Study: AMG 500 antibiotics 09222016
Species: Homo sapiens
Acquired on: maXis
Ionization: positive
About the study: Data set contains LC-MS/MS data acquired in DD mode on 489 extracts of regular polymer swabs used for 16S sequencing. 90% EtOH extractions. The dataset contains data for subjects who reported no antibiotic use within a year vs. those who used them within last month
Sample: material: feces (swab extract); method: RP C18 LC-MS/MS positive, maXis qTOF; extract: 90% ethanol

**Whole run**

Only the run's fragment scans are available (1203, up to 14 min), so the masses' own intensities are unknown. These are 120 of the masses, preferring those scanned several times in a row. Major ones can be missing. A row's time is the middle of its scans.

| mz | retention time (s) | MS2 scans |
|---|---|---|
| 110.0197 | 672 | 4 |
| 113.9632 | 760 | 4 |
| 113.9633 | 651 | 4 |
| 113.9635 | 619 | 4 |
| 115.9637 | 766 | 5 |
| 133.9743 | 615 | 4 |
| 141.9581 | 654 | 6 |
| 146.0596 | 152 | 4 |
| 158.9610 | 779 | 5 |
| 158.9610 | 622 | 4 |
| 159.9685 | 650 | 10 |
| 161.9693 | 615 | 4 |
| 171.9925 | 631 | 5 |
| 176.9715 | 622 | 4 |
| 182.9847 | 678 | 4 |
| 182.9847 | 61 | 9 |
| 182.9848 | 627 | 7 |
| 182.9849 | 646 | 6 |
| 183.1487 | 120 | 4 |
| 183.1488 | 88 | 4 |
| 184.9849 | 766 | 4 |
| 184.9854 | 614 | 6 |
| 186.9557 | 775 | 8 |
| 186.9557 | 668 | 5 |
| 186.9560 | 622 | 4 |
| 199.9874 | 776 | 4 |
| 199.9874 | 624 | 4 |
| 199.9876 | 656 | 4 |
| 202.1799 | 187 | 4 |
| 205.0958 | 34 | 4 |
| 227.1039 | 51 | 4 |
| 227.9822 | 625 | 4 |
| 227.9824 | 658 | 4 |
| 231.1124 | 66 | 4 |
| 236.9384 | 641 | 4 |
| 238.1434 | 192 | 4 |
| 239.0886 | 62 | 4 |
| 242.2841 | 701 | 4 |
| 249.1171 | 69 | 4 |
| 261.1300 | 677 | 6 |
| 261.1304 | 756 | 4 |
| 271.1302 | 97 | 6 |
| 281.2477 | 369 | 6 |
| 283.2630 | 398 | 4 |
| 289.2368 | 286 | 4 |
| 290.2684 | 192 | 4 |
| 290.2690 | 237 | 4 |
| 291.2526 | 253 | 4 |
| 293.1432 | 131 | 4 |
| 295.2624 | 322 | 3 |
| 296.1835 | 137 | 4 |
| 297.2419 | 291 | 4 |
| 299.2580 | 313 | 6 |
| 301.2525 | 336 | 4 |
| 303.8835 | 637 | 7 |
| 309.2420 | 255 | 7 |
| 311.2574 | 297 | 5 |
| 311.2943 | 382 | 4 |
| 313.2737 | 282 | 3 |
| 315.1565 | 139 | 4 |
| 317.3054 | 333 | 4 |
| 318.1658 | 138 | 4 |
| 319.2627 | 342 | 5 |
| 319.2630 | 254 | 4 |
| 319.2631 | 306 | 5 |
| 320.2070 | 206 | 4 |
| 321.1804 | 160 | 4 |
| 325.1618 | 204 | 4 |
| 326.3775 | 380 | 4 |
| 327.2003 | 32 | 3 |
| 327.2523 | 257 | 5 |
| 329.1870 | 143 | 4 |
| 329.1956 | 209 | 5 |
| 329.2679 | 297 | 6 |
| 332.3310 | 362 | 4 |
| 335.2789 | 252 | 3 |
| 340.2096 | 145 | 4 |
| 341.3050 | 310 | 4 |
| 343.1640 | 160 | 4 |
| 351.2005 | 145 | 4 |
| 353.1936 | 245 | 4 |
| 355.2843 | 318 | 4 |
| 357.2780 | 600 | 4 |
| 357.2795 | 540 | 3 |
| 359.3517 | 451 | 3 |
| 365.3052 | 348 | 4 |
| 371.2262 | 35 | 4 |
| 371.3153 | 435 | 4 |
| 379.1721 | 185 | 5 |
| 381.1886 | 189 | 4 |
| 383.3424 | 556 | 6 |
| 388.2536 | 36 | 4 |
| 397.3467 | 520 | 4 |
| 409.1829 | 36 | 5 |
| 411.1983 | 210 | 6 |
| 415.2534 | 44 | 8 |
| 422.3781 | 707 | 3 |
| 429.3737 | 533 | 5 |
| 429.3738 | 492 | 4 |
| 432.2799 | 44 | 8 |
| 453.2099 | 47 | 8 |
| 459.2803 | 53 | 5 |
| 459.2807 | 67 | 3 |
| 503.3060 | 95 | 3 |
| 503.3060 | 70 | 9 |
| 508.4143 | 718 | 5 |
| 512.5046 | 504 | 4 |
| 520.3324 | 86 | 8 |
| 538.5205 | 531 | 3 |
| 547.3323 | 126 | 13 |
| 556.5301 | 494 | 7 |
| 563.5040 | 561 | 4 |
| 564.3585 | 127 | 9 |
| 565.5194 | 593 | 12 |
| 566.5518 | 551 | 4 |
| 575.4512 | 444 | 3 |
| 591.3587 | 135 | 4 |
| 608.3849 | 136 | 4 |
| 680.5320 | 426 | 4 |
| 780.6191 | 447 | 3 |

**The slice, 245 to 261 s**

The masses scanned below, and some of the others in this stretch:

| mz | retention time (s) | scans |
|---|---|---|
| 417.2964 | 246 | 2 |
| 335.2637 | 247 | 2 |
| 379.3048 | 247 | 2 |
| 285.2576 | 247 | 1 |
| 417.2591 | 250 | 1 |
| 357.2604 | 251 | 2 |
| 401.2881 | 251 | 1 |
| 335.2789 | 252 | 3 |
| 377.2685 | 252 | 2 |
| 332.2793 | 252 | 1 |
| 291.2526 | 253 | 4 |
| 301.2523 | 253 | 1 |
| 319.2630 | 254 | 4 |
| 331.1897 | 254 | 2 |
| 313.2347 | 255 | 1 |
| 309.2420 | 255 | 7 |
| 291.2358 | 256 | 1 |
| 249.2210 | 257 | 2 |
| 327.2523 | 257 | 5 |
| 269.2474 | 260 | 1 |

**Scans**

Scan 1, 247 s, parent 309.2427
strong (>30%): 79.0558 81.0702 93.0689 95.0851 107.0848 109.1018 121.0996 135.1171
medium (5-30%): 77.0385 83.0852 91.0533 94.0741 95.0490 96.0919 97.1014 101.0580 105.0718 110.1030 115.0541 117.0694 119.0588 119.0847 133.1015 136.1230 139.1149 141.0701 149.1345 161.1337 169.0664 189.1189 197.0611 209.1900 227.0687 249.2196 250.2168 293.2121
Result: Level 3: related to the [M+H-H2O]+ ion of Avocadene 2-acetate, C=CCCCCCCCCCCCC(O)CC(CO)OC(C)=O, with -H2 (-2.0157 Da). 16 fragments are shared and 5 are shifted. Ion formula C19H33O3+. The link is tentative.
Peak assignments: 249.2196: C17H29O+ (C2H4O2 lost) | 135.1171: C10H15+ | 133.1015: C10H13+ | 119.0847: C9H11+ | 117.0694: C9H9+ | 109.1018: C8H13+ | 107.0848: C8H11+ | 95.0851: C7H11+ | 95.0490: C6H7O+ | 93.0689: C7H9+ | 91.0533: C7H7+ | 83.0852: C6H11+ | 81.0702: C6H9+ | 77.0385: C6H5+

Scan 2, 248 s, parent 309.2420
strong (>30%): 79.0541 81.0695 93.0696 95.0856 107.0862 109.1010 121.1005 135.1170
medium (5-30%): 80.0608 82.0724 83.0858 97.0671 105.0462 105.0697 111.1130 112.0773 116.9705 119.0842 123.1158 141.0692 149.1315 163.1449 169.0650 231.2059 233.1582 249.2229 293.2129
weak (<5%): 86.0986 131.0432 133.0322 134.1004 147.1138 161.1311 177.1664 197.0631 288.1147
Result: Ion formula C19H33O3+; adduct and structure open.
Peak assignments: 161.1311: C12H17+ | 149.1315: C11H17+ | 141.0692: C11H9+ | 135.1170: C10H15+ | 123.1158: C9H15+ | 121.1005: C9H13+ | 119.0842: C9H11+ | 109.1010: C8H13+ | 107.0862: C8H11+ | 105.0697: C8H9+ | 95.0856: C7H11+ | 93.0696: C7H9+ | 83.0858: C6H11+ | 81.0695: C6H9+ | 79.0541: C6H7+

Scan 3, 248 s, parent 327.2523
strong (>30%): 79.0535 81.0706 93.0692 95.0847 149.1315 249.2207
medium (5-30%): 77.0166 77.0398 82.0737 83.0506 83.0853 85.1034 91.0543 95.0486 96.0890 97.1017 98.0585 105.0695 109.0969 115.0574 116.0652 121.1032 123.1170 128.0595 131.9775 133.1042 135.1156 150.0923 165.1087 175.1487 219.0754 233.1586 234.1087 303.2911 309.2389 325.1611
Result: C19H35O4+; most likely C19H34O4 as [M+H]+. No structure assigned.
Peak assignments: 249.2207: C17H29O+ (C2H6O3 lost) | 175.1487: C13H19+ | 149.1315: C11H17+ | 135.1156: C10H15+ | 123.1170: C9H15+ | 105.0695: C8H9+ | 97.1017: C7H13+ | 95.0847: C7H11+ | 95.0486: C6H7O+ | 93.0692: C7H9+ | 91.0543: C7H7+ | 83.0853: C6H11+ | 81.0706: C6H9+ | 79.0535: C6H7+

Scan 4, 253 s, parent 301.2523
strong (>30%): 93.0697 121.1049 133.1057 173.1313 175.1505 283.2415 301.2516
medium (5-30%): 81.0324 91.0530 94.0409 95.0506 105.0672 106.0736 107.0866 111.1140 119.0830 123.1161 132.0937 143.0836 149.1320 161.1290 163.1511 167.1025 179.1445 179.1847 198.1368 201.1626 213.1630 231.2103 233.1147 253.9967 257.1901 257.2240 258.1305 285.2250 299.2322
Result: Ion formula C21H33O+; adduct and structure open.

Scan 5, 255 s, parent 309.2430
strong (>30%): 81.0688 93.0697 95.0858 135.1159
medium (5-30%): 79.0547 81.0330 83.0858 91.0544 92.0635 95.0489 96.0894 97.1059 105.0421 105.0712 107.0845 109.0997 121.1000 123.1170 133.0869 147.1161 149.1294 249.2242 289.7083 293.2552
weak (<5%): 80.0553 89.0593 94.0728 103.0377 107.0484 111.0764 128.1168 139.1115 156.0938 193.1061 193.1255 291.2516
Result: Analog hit: Avocadene 1-acetate | C=CCCCCCCCCCCCC(O)CC(O)COC(C)=O | [M+H-H2O]+ | delta -2.0157 | -H2. 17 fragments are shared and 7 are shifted. That gives C19H33O3+. The formula is firmer than the structure.
Peak assignments: 147.1161: C11H15+ | 135.1159: C10H15+ | 123.1170: C9H15+ | 121.1000: C9H13+ | 109.0997: C8H13+ | 107.0845: C8H11+ | 103.0377: C4H7O3+ | 95.0858: C7H11+ | 95.0489: C6H7O+ | 93.0697: C7H9+ | 91.0544: C7H7+ | 83.0858: C6H11+ | 81.0688: C6H9+ | 81.0330: C5H5O+ | 79.0547: C6H7+

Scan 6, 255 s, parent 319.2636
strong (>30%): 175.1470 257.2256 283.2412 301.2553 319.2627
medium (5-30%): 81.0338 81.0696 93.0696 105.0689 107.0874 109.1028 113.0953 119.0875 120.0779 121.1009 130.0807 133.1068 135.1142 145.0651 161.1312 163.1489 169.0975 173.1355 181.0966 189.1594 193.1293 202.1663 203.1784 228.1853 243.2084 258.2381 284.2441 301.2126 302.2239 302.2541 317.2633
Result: Ion formula C21H35O2+; adduct and structure open.
Peak assignments: 319.2627: C21H35O2+ precursor | 283.2412: C21H31+ (2 H2O lost) | 257.2256: C19H29+ (C2H6O2 lost) | 243.2084: C18H27+ (C3H8O2 lost) | 228.1853: C17H24+• | 203.1784: C15H23+ | 175.1470: C13H19+ | 161.1312: C12H17+ | 145.0651: C10H9O+ | 121.1009: C9H13+ | 113.0953: C7H13O+ | 105.0689: C8H9+ | 93.0696: C7H9+ | 81.0696: C6H9+ | 81.0338: C5H5O+
Candidates for C21H34O2 [M+H]+, with the chance of each: 3alpha-hydroxy-5alpha-pregnan-20-one, CC(=O)C1CCC2C3CCC4CC(O)CCC4(C)C3CCC12C: 33% | CC(=O)C1CCC2C3CCC4(C)CC(O)CCC4C3CCC12C: 6% | CC12CCC3C(CCC4CC(O)CCC43C)C1CCC2CC=O: 5% | C=C(O)C1CCC2C3CCC4CC(O)CCC4(C)C3CCC12C: 4% | CC(=O)C1CCCC2C1CCC1C2CCC2CC(O)CCC21C: 3% | other: 49%

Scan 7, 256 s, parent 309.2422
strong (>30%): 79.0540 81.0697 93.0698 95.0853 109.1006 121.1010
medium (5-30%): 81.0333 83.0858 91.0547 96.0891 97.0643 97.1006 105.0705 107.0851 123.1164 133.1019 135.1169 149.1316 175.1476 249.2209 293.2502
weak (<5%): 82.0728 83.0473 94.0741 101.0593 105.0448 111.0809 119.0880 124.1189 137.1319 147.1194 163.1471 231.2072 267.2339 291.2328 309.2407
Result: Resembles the [M+H-H2O]+ spectrum of Avocadene 1-acetate (C=CCCCCCCCCCCCC(O)CC(O)COC(C)=O, m/z 311.2581); the precursor differs by -H2. 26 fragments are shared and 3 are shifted. Ion formula C19H33O3+. The formula is firmer than the structure.
Peak assignments: 309.2407: C19H33O3+ precursor | 249.2209: C17H29O+ (C2H4O2 lost) | 163.1471: C12H19+ | 149.1316: C11H17+ | 137.1319: C10H17+ | 135.1169: C10H15+ | 133.1019: C10H13+ | 123.1164: C9H15+ | 121.1010: C9H13+ | 111.0809: C7H11O+ | 109.1006: C8H13+ | 107.0851: C8H11+ | 105.0705: C8H9+ | 97.1006: C7H13+ | 97.0643: C6H9O+ | 95.0853: C7H11+ | 93.0698: C7H9+ | 91.0547: C7H7+ | 83.0858: C6H11+ | 81.0697: C6H9+ | 81.0333: C5H5O+ | 79.0540: C6H7+

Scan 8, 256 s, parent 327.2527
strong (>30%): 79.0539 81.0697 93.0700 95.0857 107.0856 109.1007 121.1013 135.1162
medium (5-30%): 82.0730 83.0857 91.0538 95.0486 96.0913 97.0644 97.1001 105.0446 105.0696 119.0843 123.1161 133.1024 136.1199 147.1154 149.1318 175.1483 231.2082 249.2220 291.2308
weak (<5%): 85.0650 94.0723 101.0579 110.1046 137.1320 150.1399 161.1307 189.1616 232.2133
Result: C19H35O4+; most likely C19H34O4 as [M+H]+. No structure assigned. Class: Fatty Acyls.
Peak assignments: 291.2308: C19H31O2+ (2 H2O lost) | 249.2220: C17H29O+ (C2H6O3 lost) | 175.1483: C13H19+ | 149.1318: C11H17+ | 147.1154: C11H15+ | 135.1162: C10H15+ | 123.1161: C9H15+ | 121.1013: C9H13+ | 119.0843: C9H11+ | 109.1007: C8H13+ | 107.0856: C8H11+ | 105.0696: C8H9+ | 97.1001: C7H13+ | 97.0644: C6H9O+ | 95.0857: C7H11+ | 95.0486: C6H7O+ | 93.0700: C7H9+ | 91.0538: C7H7+ | 83.0857: C6H11+ | 81.0697: C6H9+ | 79.0539: C6H7+

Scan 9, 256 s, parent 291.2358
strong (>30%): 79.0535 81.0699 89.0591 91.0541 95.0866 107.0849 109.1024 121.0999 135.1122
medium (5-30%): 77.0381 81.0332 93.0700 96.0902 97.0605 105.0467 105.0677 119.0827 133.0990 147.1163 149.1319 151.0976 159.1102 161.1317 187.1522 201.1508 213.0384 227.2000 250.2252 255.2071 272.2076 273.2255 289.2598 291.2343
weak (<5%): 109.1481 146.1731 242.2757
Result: By mass alone: 91.0541 C7H7+, 89.0591 C4H9O2+, 81.0699 C6H9+, 79.0535 C6H7+, 77.0381 C6H5+. Commonly read as 91.0541 (benzyl or tropylium), 89.0591 (polyethylene glycol unit), though other structures fit. No confident formula. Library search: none.

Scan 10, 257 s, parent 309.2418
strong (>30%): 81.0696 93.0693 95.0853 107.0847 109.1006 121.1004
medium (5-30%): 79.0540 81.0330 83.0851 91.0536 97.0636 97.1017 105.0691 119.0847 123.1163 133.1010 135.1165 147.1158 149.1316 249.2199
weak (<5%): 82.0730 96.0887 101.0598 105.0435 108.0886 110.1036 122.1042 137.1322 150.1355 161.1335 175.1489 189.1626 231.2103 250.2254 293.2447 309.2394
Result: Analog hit: Avocadene 2-acetate | C=CCCCCCCCCCCCC(O)CC(CO)OC(C)=O | [M+H-H2O]+ | delta -2.0157 | -H2. (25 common, 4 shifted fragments) That gives C19H33O3+. The scaffold is a hypothesis.
Peak assignments: 309.2394: C19H33O3+ precursor | 249.2199: C17H29O+ (C2H4O2 lost) | 231.2103: C17H27+ (C2H6O3 lost) | 149.1316: C11H17+ | 147.1158: C11H15+ | 137.1322: C10H17+ | 135.1165: C10H15+ | 133.1010: C10H13+ | 123.1163: C9H15+ | 121.1004: C9H13+ | 119.0847: C9H11+ | 109.1006: C8H13+ | 107.0847: C8H11+ | 105.0691: C8H9+ | 97.0636: C6H9O+ | 95.0853: C7H11+ | 93.0693: C7H9+ | 91.0536: C7H7+ | 83.0851: C6H11+ | 81.0696: C6H9+ | 79.0540: C6H7+

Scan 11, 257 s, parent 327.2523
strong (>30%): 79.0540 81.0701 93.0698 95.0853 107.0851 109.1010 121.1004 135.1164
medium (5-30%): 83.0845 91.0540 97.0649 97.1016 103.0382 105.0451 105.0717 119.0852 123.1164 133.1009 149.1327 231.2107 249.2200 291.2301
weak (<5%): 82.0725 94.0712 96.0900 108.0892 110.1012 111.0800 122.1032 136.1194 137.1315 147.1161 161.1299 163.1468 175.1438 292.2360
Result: C19H35O4+; most likely C19H34O4 as [M+H]+. No structure assigned.
Peak assignments: 291.2301: C19H31O2+ (2 H2O lost) | 249.2200: C17H29O+ (C2H6O3 lost) | 231.2107: C17H27+ | 163.1468: C12H19+ | 149.1327: C11H17+ | 147.1161: C11H15+ | 137.1315: C10H17+ | 135.1164: C10H15+ | 133.1009: C10H13+ | 123.1164: C9H15+ | 121.1004: C9H13+ | 119.0852: C9H11+ | 109.1010: C8H13+ | 107.0851: C8H11+ | 103.0382: C4H7O3+ | 97.1016: C7H13+ | 97.0649: C6H9O+ | 95.0853: C7H11+ | 93.0698: C7H9+ | 91.0540: C7H7+ | 83.0845: C6H11+ | 81.0701: C6H9+ | 79.0540: C6H7+

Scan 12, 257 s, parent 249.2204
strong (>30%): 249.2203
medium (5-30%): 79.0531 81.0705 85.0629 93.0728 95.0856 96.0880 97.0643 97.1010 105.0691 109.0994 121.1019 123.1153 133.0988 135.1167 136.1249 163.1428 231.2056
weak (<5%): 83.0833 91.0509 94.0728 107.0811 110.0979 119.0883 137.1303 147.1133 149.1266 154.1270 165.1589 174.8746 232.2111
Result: Ion formula C17H29O+; adduct and structure open.
Peak assignments: 249.2203: C17H29O+ precursor | 135.1167: C10H15+ | 121.1019: C9H13+ | 105.0691: C8H9+ | 97.1010: C7H13+ | 97.0643: C6H9O+ | 95.0856: C7H11+ | 81.0705: C6H9+ | 79.0531: C6H7+
Candidates for C17H28O [M+H]+, with the chance of each: heptadeca-3,7,9,16-tetraen-6-ol, C=CCCCCCC=CC=CC(O)CC=CCC: 14% | CC1CCCC(C2CC3CCC2(C)C3(C)C)C1=O: 10% | CC1CC(CC2C3CCC(C3)C2(C)C)CCC1=O: 7% | other: 69%

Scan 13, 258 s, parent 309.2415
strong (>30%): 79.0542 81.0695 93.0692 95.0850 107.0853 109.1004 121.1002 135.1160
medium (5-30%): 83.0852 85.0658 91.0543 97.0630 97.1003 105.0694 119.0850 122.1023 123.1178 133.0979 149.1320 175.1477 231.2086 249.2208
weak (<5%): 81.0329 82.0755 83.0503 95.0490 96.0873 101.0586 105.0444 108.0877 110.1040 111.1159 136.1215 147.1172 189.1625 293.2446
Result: Ion formula C19H33O3+; adduct and structure open.
Peak assignments: 249.2208: C17H29O+ (C2H4O2 lost) | 231.2086: C17H27+ (C2H6O3 lost) | 175.1477: C13H19+ | 149.1320: C11H17+ | 135.1160: C10H15+ | 121.1002: C9H13+ | 119.0850: C9H11+ | 109.1004: C8H13+ | 107.0853: C8H11+ | 105.0694: C8H9+ | 97.1003: C7H13+ | 95.0850: C7H11+ | 95.0490: C6H7O+ | 93.0692: C7H9+ | 91.0543: C7H7+ | 83.0852: C6H11+ | 81.0695: C6H9+ | 79.0542: C6H7+
Candidates for C19H34O4 [M+H-H2O]+, with the chance of each: Avocadyne Acetate, C#CCCCCCCCCCCCC(O)CC(O)COC(C)=O: 11% | other: 89%

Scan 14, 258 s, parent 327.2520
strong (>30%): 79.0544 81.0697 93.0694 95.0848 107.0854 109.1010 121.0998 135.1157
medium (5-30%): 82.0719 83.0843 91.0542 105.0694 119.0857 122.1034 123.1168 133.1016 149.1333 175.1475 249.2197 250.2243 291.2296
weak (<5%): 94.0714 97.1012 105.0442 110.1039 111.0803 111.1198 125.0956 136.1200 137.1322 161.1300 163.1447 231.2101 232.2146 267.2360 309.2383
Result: C19H35O4+; most likely C19H34O4 as [M+H]+. No structure assigned.
Peak assignments: 291.2296: C19H31O2+ (2 H2O lost) | 249.2197: C17H29O+ (C2H6O3 lost) | 231.2101: C17H27+ | 175.1475: C13H19+ | 135.1157: C10H15+ | 133.1016: C10H13+ | 123.1168: C9H15+ | 121.0998: C9H13+ | 119.0857: C9H11+ | 111.0803: C7H11O+ | 109.1010: C8H13+ | 107.0854: C8H11+ | 105.0694: C8H9+ | 97.1012: C7H13+ | 95.0848: C7H11+ | 93.0694: C7H9+ | 91.0542: C7H7+ | 83.0843: C6H11+ | 81.0697: C6H9+ | 79.0544: C6H7+

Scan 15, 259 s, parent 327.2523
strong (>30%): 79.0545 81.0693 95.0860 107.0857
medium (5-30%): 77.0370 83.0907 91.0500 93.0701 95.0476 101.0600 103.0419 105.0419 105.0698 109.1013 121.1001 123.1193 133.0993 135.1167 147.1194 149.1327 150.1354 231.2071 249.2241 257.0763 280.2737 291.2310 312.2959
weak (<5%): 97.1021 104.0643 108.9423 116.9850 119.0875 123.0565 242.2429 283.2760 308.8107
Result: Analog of Avocadene 2-acetate (C=CCCCCCCCCCCCC(O)CC(CO)OC(C)=O); mass difference -2.0157, -H2. (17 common, 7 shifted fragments) That gives C19H34O4 ([M+H]+). Treat the relationship as a lead only.
Peak assignments: 149.1327: C11H17+ | 135.1167: C10H15+ | 121.1001: C9H13+ | 109.1013: C8H13+ | 107.0857: C8H11+ | 105.0698: C8H9+ | 95.0860: C7H11+ | 93.0701: C7H9+ | 81.0693: C6H9+ | 79.0545: C6H7+

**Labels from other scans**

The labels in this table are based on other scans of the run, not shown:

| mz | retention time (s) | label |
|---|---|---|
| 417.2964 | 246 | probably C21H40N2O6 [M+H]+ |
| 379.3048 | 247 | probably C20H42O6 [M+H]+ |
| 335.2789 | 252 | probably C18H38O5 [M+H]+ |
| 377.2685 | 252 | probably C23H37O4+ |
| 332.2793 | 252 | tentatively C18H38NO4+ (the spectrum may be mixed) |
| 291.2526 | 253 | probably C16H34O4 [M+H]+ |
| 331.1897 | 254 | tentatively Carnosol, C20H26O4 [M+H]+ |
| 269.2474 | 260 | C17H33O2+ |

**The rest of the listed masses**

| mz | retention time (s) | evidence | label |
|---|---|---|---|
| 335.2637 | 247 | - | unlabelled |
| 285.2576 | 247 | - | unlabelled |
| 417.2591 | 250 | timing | probably [M+K]+ of the molecule that gives 379.3048 (C20H42O6) |
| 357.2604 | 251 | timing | probably [M+Na]+ of the molecule that gives 335.2789 (C18H38O5) |
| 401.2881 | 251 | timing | probably [M+Na]+ of the molecule that gives 379.3048 (C20H42O6) |
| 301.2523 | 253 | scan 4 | probably C21H33O+ |
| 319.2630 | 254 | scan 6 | C21H35O2+ |
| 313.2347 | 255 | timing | probably [M+Na]+ of the molecule that gives 291.2526 (C16H34O4) |
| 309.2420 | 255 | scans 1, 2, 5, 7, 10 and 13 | C19H33O3+ |
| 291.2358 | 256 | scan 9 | unlabelled |
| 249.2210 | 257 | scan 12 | C17H29O+ |
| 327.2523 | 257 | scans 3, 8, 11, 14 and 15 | probably C19H34O4 [M+H]+ |

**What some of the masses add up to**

- At 247 s, 3 masses probably come from one molecule, C20H42O6: 379.3048 [M+H]+, 401.2881 [M+Na]+ and 417.2591 [M+K]+.
- At 252 s, 2 masses probably come from one molecule, C18H38O5: 335.2789 [M+H]+ and 357.2604 [M+Na]+.
- At 253 s, 2 masses probably come from one molecule, C16H34O4: 291.2526 [M+H]+ and 313.2347 [M+Na]+.